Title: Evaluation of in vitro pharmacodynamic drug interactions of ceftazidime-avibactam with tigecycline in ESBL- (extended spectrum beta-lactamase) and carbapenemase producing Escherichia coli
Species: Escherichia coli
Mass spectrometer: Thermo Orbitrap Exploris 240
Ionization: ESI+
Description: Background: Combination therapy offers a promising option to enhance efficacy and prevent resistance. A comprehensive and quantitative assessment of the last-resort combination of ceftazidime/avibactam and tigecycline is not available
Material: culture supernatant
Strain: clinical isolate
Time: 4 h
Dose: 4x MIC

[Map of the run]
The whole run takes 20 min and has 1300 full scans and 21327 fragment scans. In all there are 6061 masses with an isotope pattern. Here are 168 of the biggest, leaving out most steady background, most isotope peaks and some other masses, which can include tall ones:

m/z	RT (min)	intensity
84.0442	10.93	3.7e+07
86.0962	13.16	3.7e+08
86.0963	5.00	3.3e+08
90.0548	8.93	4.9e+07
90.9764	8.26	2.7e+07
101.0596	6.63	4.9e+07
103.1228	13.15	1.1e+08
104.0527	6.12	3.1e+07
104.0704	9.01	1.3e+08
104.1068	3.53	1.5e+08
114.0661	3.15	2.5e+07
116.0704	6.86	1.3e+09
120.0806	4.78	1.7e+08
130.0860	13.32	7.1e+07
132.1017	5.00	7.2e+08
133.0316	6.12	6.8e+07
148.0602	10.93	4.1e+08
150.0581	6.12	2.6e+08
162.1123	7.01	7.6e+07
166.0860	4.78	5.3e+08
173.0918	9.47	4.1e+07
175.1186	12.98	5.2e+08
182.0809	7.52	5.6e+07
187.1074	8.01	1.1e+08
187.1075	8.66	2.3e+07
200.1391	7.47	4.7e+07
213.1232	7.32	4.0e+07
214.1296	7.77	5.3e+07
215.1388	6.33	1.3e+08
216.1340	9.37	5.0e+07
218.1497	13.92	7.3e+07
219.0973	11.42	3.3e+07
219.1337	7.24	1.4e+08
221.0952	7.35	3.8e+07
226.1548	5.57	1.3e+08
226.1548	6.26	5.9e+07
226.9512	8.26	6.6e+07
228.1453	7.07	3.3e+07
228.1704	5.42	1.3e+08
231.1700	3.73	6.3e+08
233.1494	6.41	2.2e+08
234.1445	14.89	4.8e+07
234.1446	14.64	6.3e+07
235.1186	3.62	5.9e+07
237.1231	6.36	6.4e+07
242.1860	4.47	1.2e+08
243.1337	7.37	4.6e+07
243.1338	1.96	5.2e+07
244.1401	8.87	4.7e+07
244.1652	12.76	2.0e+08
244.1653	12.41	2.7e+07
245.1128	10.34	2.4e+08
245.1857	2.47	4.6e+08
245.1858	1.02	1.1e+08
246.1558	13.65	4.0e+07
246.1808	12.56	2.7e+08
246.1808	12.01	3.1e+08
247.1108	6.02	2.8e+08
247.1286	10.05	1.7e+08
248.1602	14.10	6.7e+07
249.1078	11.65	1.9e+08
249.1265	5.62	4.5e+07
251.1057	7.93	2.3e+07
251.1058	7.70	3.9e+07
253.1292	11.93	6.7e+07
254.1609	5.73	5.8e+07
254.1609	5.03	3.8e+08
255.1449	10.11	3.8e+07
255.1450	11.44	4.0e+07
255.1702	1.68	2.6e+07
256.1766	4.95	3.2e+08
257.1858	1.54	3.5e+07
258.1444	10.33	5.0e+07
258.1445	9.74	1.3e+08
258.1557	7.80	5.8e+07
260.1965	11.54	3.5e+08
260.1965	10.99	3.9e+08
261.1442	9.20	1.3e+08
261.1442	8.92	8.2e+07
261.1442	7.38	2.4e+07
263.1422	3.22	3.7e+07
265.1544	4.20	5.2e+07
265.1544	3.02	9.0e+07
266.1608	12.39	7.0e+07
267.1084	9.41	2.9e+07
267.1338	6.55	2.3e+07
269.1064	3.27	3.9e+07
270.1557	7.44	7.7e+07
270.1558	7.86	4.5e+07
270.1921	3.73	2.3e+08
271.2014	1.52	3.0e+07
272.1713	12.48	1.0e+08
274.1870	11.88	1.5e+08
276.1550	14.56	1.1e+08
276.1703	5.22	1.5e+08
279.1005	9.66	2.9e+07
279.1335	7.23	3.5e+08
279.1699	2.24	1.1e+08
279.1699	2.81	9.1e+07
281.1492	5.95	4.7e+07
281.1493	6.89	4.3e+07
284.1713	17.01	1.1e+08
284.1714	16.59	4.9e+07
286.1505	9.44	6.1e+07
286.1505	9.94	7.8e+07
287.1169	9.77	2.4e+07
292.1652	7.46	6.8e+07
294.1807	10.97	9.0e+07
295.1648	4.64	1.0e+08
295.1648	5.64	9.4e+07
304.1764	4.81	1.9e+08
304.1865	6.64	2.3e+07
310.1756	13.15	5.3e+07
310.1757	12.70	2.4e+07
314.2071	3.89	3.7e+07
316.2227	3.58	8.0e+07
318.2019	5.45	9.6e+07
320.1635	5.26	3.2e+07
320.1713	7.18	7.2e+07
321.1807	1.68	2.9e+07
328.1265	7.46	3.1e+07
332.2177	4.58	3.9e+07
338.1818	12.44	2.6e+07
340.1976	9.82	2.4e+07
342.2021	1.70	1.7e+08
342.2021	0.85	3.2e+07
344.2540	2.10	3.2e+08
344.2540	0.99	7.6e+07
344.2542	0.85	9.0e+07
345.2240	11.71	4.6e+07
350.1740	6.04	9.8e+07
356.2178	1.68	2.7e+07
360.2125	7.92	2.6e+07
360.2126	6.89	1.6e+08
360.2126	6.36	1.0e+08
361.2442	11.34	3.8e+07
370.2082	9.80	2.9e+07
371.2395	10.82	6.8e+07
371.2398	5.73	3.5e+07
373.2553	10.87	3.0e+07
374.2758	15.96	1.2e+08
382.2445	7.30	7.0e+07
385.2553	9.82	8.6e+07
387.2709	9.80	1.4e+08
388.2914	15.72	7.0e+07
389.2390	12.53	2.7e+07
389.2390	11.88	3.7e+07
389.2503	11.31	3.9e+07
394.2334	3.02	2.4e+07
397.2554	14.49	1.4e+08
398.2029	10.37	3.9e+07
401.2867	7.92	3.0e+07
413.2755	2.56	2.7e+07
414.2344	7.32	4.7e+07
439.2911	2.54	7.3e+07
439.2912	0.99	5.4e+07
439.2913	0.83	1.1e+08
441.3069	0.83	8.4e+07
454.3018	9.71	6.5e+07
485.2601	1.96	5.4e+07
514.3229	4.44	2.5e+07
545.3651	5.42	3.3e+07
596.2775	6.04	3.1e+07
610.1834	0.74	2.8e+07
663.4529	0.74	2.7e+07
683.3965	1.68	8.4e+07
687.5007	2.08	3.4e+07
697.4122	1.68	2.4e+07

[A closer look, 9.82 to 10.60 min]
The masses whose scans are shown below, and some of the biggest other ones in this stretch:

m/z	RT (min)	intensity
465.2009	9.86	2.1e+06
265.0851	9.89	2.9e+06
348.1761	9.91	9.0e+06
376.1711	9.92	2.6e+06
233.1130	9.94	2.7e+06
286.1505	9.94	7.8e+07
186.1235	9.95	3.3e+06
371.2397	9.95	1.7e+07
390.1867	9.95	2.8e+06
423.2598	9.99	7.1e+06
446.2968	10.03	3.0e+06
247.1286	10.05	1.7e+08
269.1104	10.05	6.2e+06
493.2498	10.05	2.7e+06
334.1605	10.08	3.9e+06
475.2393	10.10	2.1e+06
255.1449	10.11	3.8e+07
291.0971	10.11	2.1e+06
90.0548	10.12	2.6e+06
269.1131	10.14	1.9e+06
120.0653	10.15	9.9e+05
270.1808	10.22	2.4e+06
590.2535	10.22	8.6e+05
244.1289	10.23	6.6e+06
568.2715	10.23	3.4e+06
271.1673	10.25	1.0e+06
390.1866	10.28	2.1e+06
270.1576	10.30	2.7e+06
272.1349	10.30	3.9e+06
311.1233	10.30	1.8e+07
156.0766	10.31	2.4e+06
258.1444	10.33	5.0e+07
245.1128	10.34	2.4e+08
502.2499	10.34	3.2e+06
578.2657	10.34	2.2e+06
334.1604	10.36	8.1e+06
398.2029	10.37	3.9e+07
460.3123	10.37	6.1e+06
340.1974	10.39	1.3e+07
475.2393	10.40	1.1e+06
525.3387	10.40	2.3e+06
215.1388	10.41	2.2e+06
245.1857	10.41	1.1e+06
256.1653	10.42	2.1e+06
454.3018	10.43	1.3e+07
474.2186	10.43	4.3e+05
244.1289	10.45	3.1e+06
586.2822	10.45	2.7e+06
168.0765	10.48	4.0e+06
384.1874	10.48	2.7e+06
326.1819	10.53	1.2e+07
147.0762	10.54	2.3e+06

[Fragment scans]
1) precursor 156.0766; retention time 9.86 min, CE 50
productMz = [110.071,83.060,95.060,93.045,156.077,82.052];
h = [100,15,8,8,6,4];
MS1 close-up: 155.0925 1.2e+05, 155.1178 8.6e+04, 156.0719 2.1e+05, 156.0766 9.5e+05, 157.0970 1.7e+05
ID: Putatively histidine (C6H9N3O2, [M+H]+): NC(Cc1cnc[nH]1)C(=O)O. Compound class: Organic acids and derivatives > Carboxylic acids and derivatives.
Annotated peaks: 83.060 C4H7N2+ from *Cc1cnc[nH]1 | 93.045 C5H5N2+ | 95.060 C5H7N2+ | 110.071 C5H8N3+ histidine immonium | 156.077 C6H10N3O2+ (precursor)

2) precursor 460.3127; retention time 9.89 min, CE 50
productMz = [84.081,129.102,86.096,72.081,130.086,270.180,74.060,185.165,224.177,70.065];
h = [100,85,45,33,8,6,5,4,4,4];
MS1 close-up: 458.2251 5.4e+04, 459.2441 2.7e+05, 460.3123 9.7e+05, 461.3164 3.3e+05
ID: C21H42N5O6+; most likely C21H41N5O6 as [M+H]+. No structure assigned. (p = 0.99). Likely class: Polypeptides.
Annotated peaks: 70.065 C4H8N+ | 72.081 C4H10N+ | 74.060 C3H8NO+ | 84.081 C5H10N+ | 86.096 C5H12N+ | 129.102 C6H13N2O+ | 130.086 C6H12NO2+ | 185.165 C10H21N2O+ | 270.180 C13H24N3O3+

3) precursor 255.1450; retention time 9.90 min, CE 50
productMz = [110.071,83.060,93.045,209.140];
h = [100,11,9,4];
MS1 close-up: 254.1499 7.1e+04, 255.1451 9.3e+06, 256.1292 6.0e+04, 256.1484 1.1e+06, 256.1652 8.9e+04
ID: Tentative: histidyl-dl-valine (C11H18N4O3, [M+H]+), CC(C)C(NC(=O)C(N)Cc1c[nH]cn1)C(=O)O, or a close isomer. Compound class: Organic acids and derivatives / Carboxylic acids and derivatives.
Annotated peaks: 83.060 C4H7N2+ | 93.045 C5H5N2+ | 110.071 C5H8N3+ | 209.140 C10H17N4O+

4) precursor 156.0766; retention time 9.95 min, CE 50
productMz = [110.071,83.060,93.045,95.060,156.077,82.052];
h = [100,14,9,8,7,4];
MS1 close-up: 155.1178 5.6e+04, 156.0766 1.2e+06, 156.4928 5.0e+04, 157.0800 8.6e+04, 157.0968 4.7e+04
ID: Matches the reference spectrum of histidine. Formula C6H9N3O2, ion [M+H]+, structure NC(Cc1cnc[nH]1)C(=O)O. Class: Organic acids and derivatives / Carboxylic acids and derivatives.
Annotated peaks: 83.060 C4H7N2+ from *Cc1cnc[nH]1 | 93.045 C5H5N2+ | 95.060 C5H7N2+ | 110.071 C5H8N3+ histidine immonium | 156.077 C6H10N3O2+ (precursor)

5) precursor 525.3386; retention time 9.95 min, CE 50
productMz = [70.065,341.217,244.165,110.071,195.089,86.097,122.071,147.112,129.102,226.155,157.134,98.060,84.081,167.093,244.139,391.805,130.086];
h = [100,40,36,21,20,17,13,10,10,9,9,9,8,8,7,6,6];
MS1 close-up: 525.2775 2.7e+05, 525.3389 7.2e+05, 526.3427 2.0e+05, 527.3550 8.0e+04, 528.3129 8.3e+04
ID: C25H45N6O6+; most likely C25H44N6O6 as [M+H]+. No structure assigned. (p = 0.97). Likely class: Polypeptides.
Chance of each structure for C25H44N6O6 [M+H]+: CCC(C)C(NC(=O)C(C)N)C(=O)N1CCCC1C(=O)N1CCCC1C(=O)NC(CCCCN)C(=O)O (in silico) 0.15 | CC(C)CC(NC(=O)C(C)N)C(=O)N1CCCC1C(=O)N1CCCC1C(=O)NC(CCCCN)C(=O)O (in silico) 0.09 | other 0.76
Annotated peaks: 70.065 C4H8N+ | 84.081 C5H10N+ | 86.097 C5H12N+ | 98.060 C5H8NO+ | 110.071 C5H8N3+ | 122.071 C6H8N3+ | 129.102 C6H13N2O+ | 130.086 C6H12NO2+ | 147.112 C6H15N2O2+ | 167.093 C7H11N4O+ | 195.089 C10H13NO3+• | 226.155 C11H20N3O2+ | 244.165 C11H22N3O3+ | 341.217 C16H29N4O4+

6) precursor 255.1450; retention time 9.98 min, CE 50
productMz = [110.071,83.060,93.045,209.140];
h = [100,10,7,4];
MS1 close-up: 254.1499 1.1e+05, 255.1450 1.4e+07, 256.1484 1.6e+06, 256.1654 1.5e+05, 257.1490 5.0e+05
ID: Tentative: histidyl-dl-valine (C11H18N4O3, [M+H]+), CC(C)C(NC(=O)C(N)Cc1c[nH]cn1)C(=O)O, or a close isomer. (Organic acids and derivatives > Carboxylic acids and derivatives).
Annotated peaks: 83.060 C4H7N2+ | 93.045 C5H5N2+ | 110.071 C5H8N3+ | 209.140 C10H17N4O+

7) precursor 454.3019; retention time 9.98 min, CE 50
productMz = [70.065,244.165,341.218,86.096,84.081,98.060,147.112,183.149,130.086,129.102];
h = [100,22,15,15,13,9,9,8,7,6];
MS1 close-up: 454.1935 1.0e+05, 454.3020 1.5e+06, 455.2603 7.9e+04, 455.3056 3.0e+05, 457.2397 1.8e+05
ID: C22H40N5O5+; most likely C22H39N5O5 as [M+H]+. No structure assigned. (p = 1.00). Likely class: Polypeptides.
Chance of each structure for C22H39N5O5 [M+H]+: CCC(C)C(N)C(=O)N1CCCC1C(=O)N1CCCC1C(=O)NC(CCCCN)C(=O)O (in silico) 0.20 | other 0.80
Annotated peaks: 70.065 C4H8N+ | 84.081 C5H10N+ | 86.096 C5H12N+ | 98.060 C5H8NO+ | 129.102 C6H13N2O+ | 130.086 C6H12NO2+ | 147.112 C6H15N2O2+ | 183.149 C10H19N2O+ | 244.165 C11H22N3O3+ | 341.218 C16H29N4O4+

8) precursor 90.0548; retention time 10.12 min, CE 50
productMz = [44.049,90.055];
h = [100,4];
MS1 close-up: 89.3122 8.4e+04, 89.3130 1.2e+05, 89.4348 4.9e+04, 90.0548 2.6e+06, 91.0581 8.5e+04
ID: C3H8NO2+; most likely C3H7NO2 as [M+H]+. No structure assigned. (p = 0.76).
Chance of each structure for C3H7NO2 [M+H]+: Alanine, CC(N)C(=O)O 0.34 | other 0.66
Annotated peaks: 44.049 C2H6N+ | 90.055 C3H8NO2+ (precursor)

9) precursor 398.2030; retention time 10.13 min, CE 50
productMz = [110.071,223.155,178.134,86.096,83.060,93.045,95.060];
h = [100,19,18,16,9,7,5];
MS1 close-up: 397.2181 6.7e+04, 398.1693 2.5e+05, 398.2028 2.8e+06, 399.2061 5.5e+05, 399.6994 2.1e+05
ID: Tentatively CCC(C)C(NC(=O)C(N)Cc1cnc[nH]1)C(=O)NC(CCC(=O)O)C(=O)O or a related isomer (C17H27N5O6, [M+H]+). (p = 0.52). Likely class: Polypeptides.
Chance of each structure for C17H27N5O6 [M+H]+: CCC(C)C(NC(=O)C(N)Cc1cnc[nH]1)C(=O)NC(CCC(=O)O)C(=O)O 0.40 | CC(C)CC(NC(=O)C(N)Cc1cnc[nH]1)C(=O)NC(CCC(=O)O)C(=O)O 0.08 | other 0.52
Annotated peaks: 83.060 C4H7N2+ | 86.096 C5H12N+ | 93.045 C5H5N2+ | 95.060 C5H7N2+ | 110.071 C5H8N3+ | 178.134 C10H16N3+ | 223.155 C11H19N4O+

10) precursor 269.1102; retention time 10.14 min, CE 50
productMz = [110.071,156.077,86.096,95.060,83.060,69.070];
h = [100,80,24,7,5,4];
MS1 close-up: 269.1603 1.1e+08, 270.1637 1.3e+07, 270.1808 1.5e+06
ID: Composition C10H18N2NaO5+; not identified further. Another ion of the same compound would help confirm this.

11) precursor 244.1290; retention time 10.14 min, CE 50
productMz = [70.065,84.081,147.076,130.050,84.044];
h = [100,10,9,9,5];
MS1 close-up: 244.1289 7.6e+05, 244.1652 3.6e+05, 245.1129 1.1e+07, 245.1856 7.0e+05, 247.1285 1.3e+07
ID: [M+H]+ of C10H17N3O4; probably Pro-Gln, NC(=O)CCC(NC(=O)C1CCCN1)C(=O)O or a near isomer. (p = 0.81). Likely class: Carboxylic acids and derivatives.
Annotated peaks: 70.065 C4H8N+ | 84.044 C4H6NO+ | 84.081 C5H10N+ | 130.050 C5H8NO3+ | 147.076 C5H11N2O3+

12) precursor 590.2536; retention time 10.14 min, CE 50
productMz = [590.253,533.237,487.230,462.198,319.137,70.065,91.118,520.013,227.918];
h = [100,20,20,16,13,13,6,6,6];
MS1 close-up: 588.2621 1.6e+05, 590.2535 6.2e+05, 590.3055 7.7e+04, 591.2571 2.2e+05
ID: C24H37N7NaO9+; most likely C24H37N7O9 as [M+Na]+. No structure assigned. (p = 0.90). Likely class: Polypeptides.
Annotated peaks: 70.065 C4H8N+ | 462.198 C21H28N5O7+ | 487.230 C23H31N6O6+ | 590.253 C24H37N7NaO9+ (precursor)

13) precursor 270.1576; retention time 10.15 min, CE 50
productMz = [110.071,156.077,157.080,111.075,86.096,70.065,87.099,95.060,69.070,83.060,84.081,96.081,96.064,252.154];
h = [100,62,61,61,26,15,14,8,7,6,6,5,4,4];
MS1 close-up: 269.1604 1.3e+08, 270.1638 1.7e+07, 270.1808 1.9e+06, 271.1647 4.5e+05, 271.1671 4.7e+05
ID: By mass alone: 156.077 C6H10N3O2+, 110.071 C5H8N3+, 95.060 C5H7N2+, 86.096 C5H12N+, 84.081 C5H10N+, 83.060 C4H7N2+, 70.065 C4H8N+, 69.070 C5H9+. Commonly read as 110.071 (histidine immonium), 86.096 (leucine or isoleucine immonium), 70.065 (proline immonium), though other structures fit. Formula: undetermined. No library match. The spectrum may be mixed.

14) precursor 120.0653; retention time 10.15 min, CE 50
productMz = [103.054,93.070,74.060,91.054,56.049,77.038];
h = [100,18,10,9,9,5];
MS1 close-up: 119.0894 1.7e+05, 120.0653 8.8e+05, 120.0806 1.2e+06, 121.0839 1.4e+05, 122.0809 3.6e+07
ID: Composition C4H10NO3+; not identified further. The spectrum may be mixed.

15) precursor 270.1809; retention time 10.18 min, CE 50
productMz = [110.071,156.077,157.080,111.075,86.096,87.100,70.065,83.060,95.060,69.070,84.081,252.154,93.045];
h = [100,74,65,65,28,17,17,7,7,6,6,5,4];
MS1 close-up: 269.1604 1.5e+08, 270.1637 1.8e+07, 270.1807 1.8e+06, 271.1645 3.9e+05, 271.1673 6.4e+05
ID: Composition C13H24N3O3+; not identified further. (p = 0.92) Likely class: Carboxylic acids and derivatives. This scan alone may not settle the call. The spectrum may be mixed.
Annotated peaks: 69.070 C5H9+ | 70.065 C4H8N+ | 83.060 C4H7N2+ | 84.081 C5H10N+ | 86.096 C5H12N+ | 93.045 C5H5N2+ | 95.060 C5H7N2+ | 110.071 C5H8N3+ | 156.077 C6H10N3O2+

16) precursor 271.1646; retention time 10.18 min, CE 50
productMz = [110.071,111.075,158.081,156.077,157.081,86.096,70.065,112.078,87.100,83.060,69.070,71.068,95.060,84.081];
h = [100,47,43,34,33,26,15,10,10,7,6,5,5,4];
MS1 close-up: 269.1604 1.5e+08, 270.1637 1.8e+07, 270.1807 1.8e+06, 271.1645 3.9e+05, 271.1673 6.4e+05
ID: By mass alone: 158.081 C7H12NO3+, 110.071 C5H8N3+, 86.096 C5H12N+, 83.060 C4H7N2+, 70.065 C4H8N+, 69.070 C5H9+. Commonly read as 110.071 (histidine immonium), 86.096 (leucine or isoleucine immonium), though other structures fit. Formula: undetermined. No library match. The spectrum may be mixed.

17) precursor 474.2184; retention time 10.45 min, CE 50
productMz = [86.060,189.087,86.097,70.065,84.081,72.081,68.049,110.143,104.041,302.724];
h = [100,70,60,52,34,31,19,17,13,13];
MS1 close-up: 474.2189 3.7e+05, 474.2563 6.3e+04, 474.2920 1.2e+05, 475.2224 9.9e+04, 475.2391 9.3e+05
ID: C19H32N5O9+; most likely C19H31N5O9 as [M+H]+. No structure assigned. (p = 0.94).
Annotated peaks: 68.049 C4H6N+ | 70.065 C4H8N+ | 72.081 C4H10N+ | 84.081 C5H10N+ | 86.060 C4H8NO+ | 86.097 C5H12N+ | 189.087 C7H13N2O4+

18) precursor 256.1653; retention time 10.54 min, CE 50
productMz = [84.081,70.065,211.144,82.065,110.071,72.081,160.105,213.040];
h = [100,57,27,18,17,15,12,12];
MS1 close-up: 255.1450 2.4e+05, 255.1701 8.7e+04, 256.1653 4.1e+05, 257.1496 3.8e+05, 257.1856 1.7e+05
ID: Ion formula probably C12H22N3O3+. This scan alone may not settle the call. (p = 0.74).
Annotated peaks: 70.065 C4H8N+ | 72.081 C4H10N+ | 82.065 C5H8N+ | 84.081 C5H10N+ | 110.071 C5H8N3+ | 211.144 C11H19N2O2+

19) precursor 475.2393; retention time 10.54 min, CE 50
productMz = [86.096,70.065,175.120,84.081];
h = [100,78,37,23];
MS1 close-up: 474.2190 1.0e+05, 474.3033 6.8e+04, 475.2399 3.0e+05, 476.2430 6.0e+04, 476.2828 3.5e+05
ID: Composition C20H35N4O9+; not identified further. This scan alone may not settle the call. (p = 0.98).
Annotated peaks: 70.065 C4H8N+ | 84.081 C5H10N+ | 86.096 C5H12N+ | 175.120 C6H15N4O2+

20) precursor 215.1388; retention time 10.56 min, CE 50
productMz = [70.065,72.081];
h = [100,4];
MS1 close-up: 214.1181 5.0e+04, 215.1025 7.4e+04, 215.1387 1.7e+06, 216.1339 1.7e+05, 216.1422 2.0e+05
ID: [M+H]+ of C10H18N2O3; probably H-Pro-Val-OH, CC(C)C(NC(=O)C1CCCN1)C(=O)O or a near isomer. (p = 0.78). Likely class: Carboxylic acids and derivatives.
Annotated peaks: 70.065 C4H8N+ | 72.081 C4H10N+

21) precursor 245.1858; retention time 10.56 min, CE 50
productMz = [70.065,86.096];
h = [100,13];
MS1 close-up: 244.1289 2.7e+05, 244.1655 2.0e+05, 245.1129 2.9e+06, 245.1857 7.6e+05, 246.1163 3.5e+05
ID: C12H25N2O3+; most likely C12H24N2O3 as [M+H]+. No structure assigned. (p = 0.88) Likely class: Carboxylic acids and derivatives. The spectrum may be mixed.
Chance of each structure for C12H24N2O3 [M+H]+: Leucylleucine, CC(C)CC(N)C(=O)NC(CC(C)C)C(=O)O 0.21 | Ornithine-C7:0, CCCCCCC(=O)NC(CCCN)C(=O)O 0.04 | H-Leu-Ile-OH, CCC(C)C(NC(=O)C(N)CC(C)C)C(=O)O 0.04 | other 0.71
Annotated peaks: 70.065 C4H8N+ | 86.096 C5H12N+

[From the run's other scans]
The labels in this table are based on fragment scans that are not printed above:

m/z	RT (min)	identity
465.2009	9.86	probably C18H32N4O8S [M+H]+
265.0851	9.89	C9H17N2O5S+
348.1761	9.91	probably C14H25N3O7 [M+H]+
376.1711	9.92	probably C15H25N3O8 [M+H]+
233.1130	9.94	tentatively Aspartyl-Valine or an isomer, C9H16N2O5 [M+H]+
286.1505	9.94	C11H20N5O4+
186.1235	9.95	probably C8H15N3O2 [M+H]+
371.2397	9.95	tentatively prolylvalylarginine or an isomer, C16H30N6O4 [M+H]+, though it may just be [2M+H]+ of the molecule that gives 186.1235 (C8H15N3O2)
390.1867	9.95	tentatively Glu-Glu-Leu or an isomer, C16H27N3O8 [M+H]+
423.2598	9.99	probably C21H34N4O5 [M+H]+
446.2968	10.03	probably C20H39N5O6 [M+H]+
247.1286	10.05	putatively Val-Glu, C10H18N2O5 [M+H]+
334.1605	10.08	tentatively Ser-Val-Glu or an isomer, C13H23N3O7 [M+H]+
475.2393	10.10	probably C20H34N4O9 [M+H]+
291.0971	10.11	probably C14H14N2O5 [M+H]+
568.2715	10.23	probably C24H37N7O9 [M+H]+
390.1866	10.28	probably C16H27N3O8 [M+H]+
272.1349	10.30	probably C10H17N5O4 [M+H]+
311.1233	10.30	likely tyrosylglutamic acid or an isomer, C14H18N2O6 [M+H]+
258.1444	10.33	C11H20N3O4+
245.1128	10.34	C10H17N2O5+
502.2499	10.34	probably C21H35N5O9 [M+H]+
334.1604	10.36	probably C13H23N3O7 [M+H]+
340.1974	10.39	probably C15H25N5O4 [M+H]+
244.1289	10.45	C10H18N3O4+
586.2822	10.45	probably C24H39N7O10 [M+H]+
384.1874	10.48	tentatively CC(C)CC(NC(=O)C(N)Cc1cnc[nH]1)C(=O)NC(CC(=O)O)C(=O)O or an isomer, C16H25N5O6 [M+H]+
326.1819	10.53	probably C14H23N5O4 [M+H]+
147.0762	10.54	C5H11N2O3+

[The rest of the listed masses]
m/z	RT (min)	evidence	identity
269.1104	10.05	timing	probably [M+Na]+ of the molecule that gives 247.1286 (putatively Val-Glu)
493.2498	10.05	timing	probably [2M+H]+ of the molecule that gives 247.1286 (putatively Val-Glu)
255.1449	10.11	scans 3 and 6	tentatively histidyl-dl-valine or an isomer, C11H18N4O3 [M+H]+
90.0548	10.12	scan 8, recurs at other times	probably C3H7NO2 [M+H]+ (perhaps background, or a peak's tail)
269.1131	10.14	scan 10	probably C10H18N2NaO5+
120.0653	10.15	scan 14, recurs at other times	probably C4H10NO3+ (the spectrum may be mixed) (perhaps background, or a peak's tail)
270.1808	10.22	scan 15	probably C13H24N3O3+ (the spectrum may be mixed)
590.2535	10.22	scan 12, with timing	probably [M+Na]+ of the molecule that gives 568.2715 (C24H37N7O9)
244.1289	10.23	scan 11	likely Pro-Gln or an isomer, C10H17N3O4 [M+H]+
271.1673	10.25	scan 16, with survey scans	probably an isotope peak of 269.1604
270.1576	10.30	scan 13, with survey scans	probably an isotope peak of 269.1604
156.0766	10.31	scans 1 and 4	putatively histidine, C6H9N3O2 [M+H]+
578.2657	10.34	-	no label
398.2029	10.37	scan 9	tentatively CCC(C)C(NC(=O)C(N)Cc1cnc[nH]1)C(=O)NC(CCC(=O)O)C(=O)O or an isomer, C17H27N5O6 [M+H]+
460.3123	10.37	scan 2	probably C21H41N5O6 [M+H]+
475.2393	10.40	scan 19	probably C20H35N4O9+
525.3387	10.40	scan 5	probably C25H44N6O6 [M+H]+
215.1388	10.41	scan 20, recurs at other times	likely H-Pro-Val-OH or an isomer, C10H18N2O3 [M+H]+ (perhaps background, or a peak's tail)
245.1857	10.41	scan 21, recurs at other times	probably C12H24N2O3 [M+H]+ (the spectrum may be mixed) (perhaps background, or a peak's tail)
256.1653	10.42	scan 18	tentatively C12H22N3O3+
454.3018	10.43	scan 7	probably C22H39N5O5 [M+H]+
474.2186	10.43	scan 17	probably C19H31N5O9 [M+H]+
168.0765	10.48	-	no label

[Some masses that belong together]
- At 10.05 min, 3 masses probably come from one molecule, putatively Val-Glu (C10H18N2O5): 247.1286 [M+H]+, 269.1104 [M+Na]+ and 493.2498 [2M+H]+.
- At 10.23 min, 2 masses probably come from one molecule, C24H37N7O9: 568.2715 [M+H]+ and 590.2535 [M+Na]+.